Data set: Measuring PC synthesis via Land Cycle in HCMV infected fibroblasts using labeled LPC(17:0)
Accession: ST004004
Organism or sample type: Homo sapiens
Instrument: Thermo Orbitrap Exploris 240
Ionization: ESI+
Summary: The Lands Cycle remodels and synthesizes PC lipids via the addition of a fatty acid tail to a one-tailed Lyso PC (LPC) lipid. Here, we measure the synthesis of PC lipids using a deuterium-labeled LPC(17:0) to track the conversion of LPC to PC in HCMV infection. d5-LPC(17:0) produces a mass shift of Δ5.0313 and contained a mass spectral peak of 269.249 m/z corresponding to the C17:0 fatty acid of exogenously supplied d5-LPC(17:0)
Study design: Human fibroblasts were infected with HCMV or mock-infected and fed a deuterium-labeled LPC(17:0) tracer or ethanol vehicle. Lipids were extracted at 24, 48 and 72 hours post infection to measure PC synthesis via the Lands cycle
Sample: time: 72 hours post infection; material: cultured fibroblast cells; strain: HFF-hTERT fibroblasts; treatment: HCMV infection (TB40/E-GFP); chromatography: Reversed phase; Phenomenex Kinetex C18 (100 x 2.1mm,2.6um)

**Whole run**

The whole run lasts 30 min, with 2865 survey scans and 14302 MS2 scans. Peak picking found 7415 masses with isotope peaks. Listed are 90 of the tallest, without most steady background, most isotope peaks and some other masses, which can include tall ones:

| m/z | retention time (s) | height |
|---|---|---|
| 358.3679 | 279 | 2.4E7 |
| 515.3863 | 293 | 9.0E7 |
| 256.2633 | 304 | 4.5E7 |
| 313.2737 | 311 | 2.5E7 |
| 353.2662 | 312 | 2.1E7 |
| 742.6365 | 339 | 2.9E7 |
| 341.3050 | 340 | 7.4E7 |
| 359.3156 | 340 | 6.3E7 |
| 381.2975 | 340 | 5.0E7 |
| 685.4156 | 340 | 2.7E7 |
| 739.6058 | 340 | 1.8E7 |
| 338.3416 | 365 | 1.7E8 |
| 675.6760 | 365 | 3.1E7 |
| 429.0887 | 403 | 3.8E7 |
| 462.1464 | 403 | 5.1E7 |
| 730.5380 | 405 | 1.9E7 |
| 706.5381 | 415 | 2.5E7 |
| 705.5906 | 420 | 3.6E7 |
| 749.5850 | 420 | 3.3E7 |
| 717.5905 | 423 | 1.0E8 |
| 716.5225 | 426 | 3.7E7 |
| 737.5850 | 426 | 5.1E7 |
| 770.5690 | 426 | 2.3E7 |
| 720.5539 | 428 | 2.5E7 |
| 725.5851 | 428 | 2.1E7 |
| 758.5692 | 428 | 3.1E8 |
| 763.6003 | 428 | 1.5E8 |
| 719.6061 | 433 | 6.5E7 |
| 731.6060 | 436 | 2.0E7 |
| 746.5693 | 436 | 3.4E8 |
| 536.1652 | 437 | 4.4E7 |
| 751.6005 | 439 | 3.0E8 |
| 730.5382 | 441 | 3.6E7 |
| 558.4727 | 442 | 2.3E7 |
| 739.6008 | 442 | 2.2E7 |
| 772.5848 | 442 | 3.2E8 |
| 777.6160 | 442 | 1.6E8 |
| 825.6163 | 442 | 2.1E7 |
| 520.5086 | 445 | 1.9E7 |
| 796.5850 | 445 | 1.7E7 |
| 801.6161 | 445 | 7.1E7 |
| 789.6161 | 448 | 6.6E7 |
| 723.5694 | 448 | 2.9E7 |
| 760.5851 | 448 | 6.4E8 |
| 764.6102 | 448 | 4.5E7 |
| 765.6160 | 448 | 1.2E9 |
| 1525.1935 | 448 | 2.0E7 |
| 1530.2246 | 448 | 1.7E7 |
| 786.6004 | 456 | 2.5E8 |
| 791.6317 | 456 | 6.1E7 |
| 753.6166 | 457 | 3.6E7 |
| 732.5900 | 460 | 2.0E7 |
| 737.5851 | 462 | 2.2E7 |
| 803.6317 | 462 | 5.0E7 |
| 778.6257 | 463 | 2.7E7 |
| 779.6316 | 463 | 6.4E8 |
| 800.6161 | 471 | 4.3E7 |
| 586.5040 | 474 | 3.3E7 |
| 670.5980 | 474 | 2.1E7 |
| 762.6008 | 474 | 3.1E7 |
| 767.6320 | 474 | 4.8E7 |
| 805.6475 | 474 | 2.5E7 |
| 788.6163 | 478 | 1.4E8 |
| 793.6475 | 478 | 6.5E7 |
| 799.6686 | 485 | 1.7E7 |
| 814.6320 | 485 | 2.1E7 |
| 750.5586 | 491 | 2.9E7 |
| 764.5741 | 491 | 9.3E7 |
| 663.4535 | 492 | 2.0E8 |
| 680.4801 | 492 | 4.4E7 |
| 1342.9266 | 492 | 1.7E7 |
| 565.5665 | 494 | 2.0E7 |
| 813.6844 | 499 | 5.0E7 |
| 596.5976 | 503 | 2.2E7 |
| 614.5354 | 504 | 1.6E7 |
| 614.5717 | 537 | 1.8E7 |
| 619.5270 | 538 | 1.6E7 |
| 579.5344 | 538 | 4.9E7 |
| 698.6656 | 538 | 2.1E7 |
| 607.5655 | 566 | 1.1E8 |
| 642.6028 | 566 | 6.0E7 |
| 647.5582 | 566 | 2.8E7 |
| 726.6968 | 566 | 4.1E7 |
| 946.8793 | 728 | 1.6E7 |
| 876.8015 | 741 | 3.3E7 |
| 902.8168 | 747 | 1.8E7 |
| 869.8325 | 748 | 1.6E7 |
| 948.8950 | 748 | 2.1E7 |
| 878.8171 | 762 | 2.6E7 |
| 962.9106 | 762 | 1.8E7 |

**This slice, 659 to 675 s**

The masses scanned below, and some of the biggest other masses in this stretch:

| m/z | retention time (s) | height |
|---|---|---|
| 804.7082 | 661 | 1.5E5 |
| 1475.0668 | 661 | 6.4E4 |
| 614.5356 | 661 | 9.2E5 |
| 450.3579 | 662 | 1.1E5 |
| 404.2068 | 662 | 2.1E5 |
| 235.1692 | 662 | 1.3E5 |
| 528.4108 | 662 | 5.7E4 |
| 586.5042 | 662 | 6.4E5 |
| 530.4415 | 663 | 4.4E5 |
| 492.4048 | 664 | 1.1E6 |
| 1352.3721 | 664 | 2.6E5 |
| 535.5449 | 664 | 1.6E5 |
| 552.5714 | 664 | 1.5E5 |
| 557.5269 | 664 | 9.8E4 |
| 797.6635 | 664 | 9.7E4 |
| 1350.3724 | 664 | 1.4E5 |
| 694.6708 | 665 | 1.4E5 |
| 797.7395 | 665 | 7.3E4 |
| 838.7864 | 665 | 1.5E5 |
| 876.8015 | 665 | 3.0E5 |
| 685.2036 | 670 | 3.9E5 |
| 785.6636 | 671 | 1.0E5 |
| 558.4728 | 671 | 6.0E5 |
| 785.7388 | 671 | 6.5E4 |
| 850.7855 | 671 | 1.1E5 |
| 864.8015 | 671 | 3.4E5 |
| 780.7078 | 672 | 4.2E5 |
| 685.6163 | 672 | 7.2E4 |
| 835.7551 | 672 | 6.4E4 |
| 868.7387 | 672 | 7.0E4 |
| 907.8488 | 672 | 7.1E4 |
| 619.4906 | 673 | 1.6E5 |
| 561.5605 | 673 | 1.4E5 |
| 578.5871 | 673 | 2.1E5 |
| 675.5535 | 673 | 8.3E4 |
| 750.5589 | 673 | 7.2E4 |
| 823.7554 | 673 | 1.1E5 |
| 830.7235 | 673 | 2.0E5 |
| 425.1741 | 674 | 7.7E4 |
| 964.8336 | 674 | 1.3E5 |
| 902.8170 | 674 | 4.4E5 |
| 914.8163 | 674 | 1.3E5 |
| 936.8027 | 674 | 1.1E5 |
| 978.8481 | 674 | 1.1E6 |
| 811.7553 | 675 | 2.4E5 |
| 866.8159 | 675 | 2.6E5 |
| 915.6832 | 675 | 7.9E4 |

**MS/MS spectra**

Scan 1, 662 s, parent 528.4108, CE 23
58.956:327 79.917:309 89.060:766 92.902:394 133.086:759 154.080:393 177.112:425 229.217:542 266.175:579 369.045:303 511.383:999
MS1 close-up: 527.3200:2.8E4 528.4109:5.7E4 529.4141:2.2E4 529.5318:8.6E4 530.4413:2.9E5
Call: The ion is C26H58NO9+. Class: Organooxygen compounds.
Fragment ions: 89.060 C4H9O2+; 133.086 C6H13O3+; 177.112 C8H17O4+; 229.217 C14H29O2+; 266.175 C15H24NO3+; 511.383 C26H55O9+ (loss of NH3)

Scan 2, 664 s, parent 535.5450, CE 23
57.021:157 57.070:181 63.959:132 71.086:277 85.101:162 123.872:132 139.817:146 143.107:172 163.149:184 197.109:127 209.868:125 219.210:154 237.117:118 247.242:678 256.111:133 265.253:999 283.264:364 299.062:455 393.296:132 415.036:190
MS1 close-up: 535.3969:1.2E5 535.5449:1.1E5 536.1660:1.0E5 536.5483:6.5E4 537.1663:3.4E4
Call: Ion formula probably C36H71O2+. The spectrum may be mixed.
Chance of each structure: 0.06 1-O-octadecyl (9Z)-octadecenoate, CCCCCCCCC=CCCCCCCCC(=O)OCCCCCCCCCCCCCCCCCC as [M+H]+; 0.04 octadecyl 12-hydroxyoctadecanoate, CCCCCCCCCCCCCCCCCCOC(=O)CCCCCCCCCCC(O)CCCCCC as [M+H-H2O]+; 0.04 16-methylheptadecyl 12-hydroxyoctadecanoate, CCCCCCC(O)CCCCCCCCCCC(=O)OCCCCCCCCCCCCCCCC(C)C as [M+H-H2O]+; 0.86 not listed
Fragment ions: 57.070 C4H9+; 71.086 C5H11+; 85.101 C6H13+; 143.107 C8H15O2+; 163.149 C12H19+; 219.210 C16H27+; 247.242 C18H31+; 265.253 C18H33O+; 283.264 C18H35O2+

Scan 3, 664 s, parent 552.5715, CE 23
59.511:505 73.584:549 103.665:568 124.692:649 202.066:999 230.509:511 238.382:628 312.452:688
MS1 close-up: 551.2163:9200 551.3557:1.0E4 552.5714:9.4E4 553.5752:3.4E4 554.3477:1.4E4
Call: Ion formula probably C36H74NO2+. Another ion of the same compound would help confirm this. Some main peaks are unassigned, so the spectrum may be mixed.

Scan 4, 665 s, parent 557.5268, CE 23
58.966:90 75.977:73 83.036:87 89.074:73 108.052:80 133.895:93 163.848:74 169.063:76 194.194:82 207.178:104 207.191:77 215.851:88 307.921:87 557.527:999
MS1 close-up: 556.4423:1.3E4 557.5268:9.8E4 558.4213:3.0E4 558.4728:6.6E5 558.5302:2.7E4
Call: Ion formula probably C36H70NaO2+. Another ion of the same compound would help confirm this.

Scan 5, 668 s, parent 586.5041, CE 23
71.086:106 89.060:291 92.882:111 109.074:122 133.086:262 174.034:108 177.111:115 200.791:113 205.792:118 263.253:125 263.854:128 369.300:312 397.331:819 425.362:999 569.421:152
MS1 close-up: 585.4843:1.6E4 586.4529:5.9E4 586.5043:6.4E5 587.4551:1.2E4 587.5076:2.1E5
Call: Ion formula probably C34H68NO6+.
Fragment ions: 71.086 C5H11+; 369.300 C22H41O4+; 397.331 C24H45O4+ (loss of C10H23NO2); 425.362 C26H49O4+ (loss of C8H19NO2)

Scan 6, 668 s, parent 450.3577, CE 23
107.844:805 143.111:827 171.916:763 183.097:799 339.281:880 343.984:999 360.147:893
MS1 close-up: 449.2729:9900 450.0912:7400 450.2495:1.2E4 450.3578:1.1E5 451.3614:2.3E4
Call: Ion formula probably C27H48NO4+. This scan alone may not settle the call. Some main peaks are unassigned, so the spectrum may be mixed.

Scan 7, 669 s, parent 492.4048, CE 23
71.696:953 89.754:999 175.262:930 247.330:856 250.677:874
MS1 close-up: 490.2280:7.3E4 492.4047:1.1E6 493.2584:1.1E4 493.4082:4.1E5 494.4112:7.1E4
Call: The ion is C30H54NO4+. This scan alone may not settle the call. Some main peaks are unassigned, so the spectrum may be mixed.

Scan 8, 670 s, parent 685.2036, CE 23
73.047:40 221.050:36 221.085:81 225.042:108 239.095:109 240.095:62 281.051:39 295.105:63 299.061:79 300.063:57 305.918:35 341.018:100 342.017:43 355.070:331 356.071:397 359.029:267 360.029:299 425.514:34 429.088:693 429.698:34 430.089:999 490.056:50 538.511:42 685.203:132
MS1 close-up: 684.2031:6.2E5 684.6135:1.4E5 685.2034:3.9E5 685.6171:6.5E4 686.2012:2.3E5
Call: Likely siloxane background ion.

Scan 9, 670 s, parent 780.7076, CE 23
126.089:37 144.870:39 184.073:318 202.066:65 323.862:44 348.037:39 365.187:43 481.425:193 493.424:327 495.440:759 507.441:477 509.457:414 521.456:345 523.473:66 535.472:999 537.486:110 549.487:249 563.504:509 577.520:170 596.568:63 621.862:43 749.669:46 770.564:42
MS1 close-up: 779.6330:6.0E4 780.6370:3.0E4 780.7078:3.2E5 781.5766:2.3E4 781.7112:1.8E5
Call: [M+NH4]+ of TG 45:1, C48H90O6 (rule-based lipid annotation). Sum composition; the individual chains are not resolved.
Fragment ions: 481.425 C30H57O4+; 493.424 C31H57O4+; 495.440 C31H59O4+; 507.441 C32H59O4+; 509.457 C32H61O4+; 521.456 C33H61O4+; 523.473 C33H63O4+; 535.472 C34H63O4+; 537.486 C34H65O4+; 549.487 C35H65O4+; 563.504 C36H67O4+; 577.520 C37H69O4+

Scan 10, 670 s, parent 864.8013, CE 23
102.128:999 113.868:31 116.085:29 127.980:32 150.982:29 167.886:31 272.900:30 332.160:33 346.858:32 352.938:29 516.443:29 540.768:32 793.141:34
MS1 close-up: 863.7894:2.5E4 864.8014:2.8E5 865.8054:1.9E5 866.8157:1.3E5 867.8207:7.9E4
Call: The ion is C54H106NO6+.

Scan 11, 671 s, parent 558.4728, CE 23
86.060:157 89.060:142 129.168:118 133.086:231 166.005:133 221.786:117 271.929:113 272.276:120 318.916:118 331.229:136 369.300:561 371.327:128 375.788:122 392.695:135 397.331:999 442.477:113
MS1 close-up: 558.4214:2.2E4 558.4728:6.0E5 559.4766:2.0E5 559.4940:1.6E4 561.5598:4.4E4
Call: Ion formula probably C32H64NO6+.
Fragment ions: 369.300 C22H41O4+ (loss of C10H23NO2); 397.331 C24H45O4+ (loss of C8H19NO2)

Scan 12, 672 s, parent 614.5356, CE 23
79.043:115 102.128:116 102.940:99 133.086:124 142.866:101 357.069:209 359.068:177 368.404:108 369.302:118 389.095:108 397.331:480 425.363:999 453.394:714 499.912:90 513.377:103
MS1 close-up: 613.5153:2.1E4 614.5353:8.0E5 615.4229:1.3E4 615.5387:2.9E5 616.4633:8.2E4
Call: Likely formula C36H68O6 ([M+NH4]+, ion C36H72NO6+). This scan alone may not settle the call.
Fragment ions: 397.331 C24H45O4+; 425.363 C26H49O4+ (loss of C10H23NO2); 453.394 C28H53O4+ (loss of C8H19NO2)

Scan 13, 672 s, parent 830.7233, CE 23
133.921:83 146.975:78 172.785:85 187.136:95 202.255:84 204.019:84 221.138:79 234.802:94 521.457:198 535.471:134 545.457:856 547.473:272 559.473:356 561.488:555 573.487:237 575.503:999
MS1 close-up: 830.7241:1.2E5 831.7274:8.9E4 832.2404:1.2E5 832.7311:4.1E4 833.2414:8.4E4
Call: Level 3: TG 49:4 | C52H92O6 | [M+NH4]+. Only the total of carbons and double bonds is known.
Fragment ions: 521.457 C33H61O4+; 535.471 C34H63O4+; 545.457 C35H61O4+; 547.473 C35H63O4+; 559.473 C36H63O4+; 561.488 C36H65O4+; 573.487 C37H65O4+; 575.503 C37H67O4+

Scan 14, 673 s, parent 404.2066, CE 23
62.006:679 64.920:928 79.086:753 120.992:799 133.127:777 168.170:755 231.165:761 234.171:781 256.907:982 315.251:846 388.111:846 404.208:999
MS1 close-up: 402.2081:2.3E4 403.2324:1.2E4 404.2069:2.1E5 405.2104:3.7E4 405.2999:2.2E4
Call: Ion formula probably C22H30NO6+. This scan alone may not settle the call. Some main peaks are unassigned, so the spectrum may be mixed.

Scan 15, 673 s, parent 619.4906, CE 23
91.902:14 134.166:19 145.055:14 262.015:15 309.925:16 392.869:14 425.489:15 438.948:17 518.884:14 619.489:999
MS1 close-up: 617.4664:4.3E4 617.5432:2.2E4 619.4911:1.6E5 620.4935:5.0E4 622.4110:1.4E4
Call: Ion formula probably C36H68NaO6+. Another ion of the same compound would help confirm this.

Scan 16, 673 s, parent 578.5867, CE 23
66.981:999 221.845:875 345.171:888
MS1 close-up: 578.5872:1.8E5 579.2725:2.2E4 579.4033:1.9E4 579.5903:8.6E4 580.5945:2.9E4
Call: Ion formula probably C38H76NO2+. Some main peaks are unassigned, so the spectrum may be mixed.

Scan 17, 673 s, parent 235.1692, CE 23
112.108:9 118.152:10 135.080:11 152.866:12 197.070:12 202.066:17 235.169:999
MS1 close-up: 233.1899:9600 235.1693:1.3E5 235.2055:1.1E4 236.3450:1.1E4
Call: Ion formula probably C15H23O2+. This scan alone may not settle the call.

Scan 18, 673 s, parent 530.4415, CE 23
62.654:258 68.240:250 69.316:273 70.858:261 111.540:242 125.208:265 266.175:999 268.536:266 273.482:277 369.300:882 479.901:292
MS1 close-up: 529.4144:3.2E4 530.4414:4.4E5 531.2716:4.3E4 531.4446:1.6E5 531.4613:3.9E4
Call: Ion formula probably C30H60NO6+. Some main peaks are unassigned, so the spectrum may be mixed.

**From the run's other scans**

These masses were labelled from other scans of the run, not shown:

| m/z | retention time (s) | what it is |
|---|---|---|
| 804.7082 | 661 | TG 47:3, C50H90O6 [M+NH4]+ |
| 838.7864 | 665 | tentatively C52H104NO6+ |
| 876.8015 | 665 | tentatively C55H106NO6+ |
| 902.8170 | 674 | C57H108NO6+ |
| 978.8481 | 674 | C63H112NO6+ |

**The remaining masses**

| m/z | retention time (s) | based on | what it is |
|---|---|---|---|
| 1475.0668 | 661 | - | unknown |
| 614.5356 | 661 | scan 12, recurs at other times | probably C36H68O6 [M+NH4]+ (perhaps background, or a peak's tail) |
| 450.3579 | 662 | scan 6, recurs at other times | tentatively C27H48NO4+ (the spectrum may be mixed) (perhaps background, or a peak's tail) |
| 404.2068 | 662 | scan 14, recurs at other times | tentatively C22H30NO6+ (the spectrum may be mixed) (perhaps background, or a peak's tail) |
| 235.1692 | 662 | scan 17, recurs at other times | tentatively C15H23O2+ (perhaps background, or a peak's tail) |
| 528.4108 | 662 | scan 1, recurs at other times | C26H58NO9+ (perhaps background, or a peak's tail) |
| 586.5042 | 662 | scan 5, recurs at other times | tentatively C34H68NO6+ (perhaps background, or a peak's tail) |
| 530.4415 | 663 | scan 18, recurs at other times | tentatively C30H60NO6+ (the spectrum may be mixed) (perhaps background, or a peak's tail) |
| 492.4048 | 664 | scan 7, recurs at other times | probably C30H54NO4+ (the spectrum may be mixed) (perhaps background, or a peak's tail) |
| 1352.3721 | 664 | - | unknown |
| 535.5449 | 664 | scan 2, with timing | probably [M+H]+ of the molecule that gives 557.5269 (tentatively C36H70O2) |
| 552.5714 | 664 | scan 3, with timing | probably [M+NH4]+ of the molecule that gives 557.5269 (tentatively C36H70O2) |
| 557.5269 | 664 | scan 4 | tentatively C36H70NaO2+, which with 535.5449 and 552.5714 fits [M+Na]+ of C36H70O2 |
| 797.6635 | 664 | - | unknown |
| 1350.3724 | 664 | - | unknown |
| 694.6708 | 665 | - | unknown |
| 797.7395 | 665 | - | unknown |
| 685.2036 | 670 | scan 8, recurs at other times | probably a siloxane background ion (perhaps background, or a peak's tail) |
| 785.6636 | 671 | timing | probably [M+Na]+ of the molecule that gives 780.7078 (TG 45:1) |
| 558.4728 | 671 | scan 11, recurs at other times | tentatively C32H64NO6+ (perhaps background, or a peak's tail) |
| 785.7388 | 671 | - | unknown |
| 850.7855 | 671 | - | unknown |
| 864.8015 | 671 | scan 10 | C54H106NO6+ |
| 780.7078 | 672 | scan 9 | TG 45:1, C48H90O6 [M+NH4]+ |
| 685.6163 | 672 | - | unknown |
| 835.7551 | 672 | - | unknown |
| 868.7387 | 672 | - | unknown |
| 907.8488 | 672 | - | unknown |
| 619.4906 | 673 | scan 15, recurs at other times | tentatively C36H68NaO6+ (perhaps background, or a peak's tail) |
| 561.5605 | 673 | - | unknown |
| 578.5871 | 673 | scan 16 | tentatively C38H76NO2+ (the spectrum may be mixed) |
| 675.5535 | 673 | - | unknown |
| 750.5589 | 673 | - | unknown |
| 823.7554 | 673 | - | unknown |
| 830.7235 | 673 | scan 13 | TG 49:4, C52H92O6 [M+NH4]+ |
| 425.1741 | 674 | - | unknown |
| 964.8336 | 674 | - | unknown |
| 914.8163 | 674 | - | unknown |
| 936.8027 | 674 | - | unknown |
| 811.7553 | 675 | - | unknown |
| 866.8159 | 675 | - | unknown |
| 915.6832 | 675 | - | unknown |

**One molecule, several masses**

- At 664 s, 3 masses probably come from one molecule, C36H70O2: 557.5269 [M+Na]+, 535.5449 [M+H]+ and 552.5714 [M+NH4]+.
- At 672 s, 2 masses probably come from one molecule, TG 45:1 (C48H90O6): 780.7078 [M+NH4]+ and 785.6636 [M+Na]+.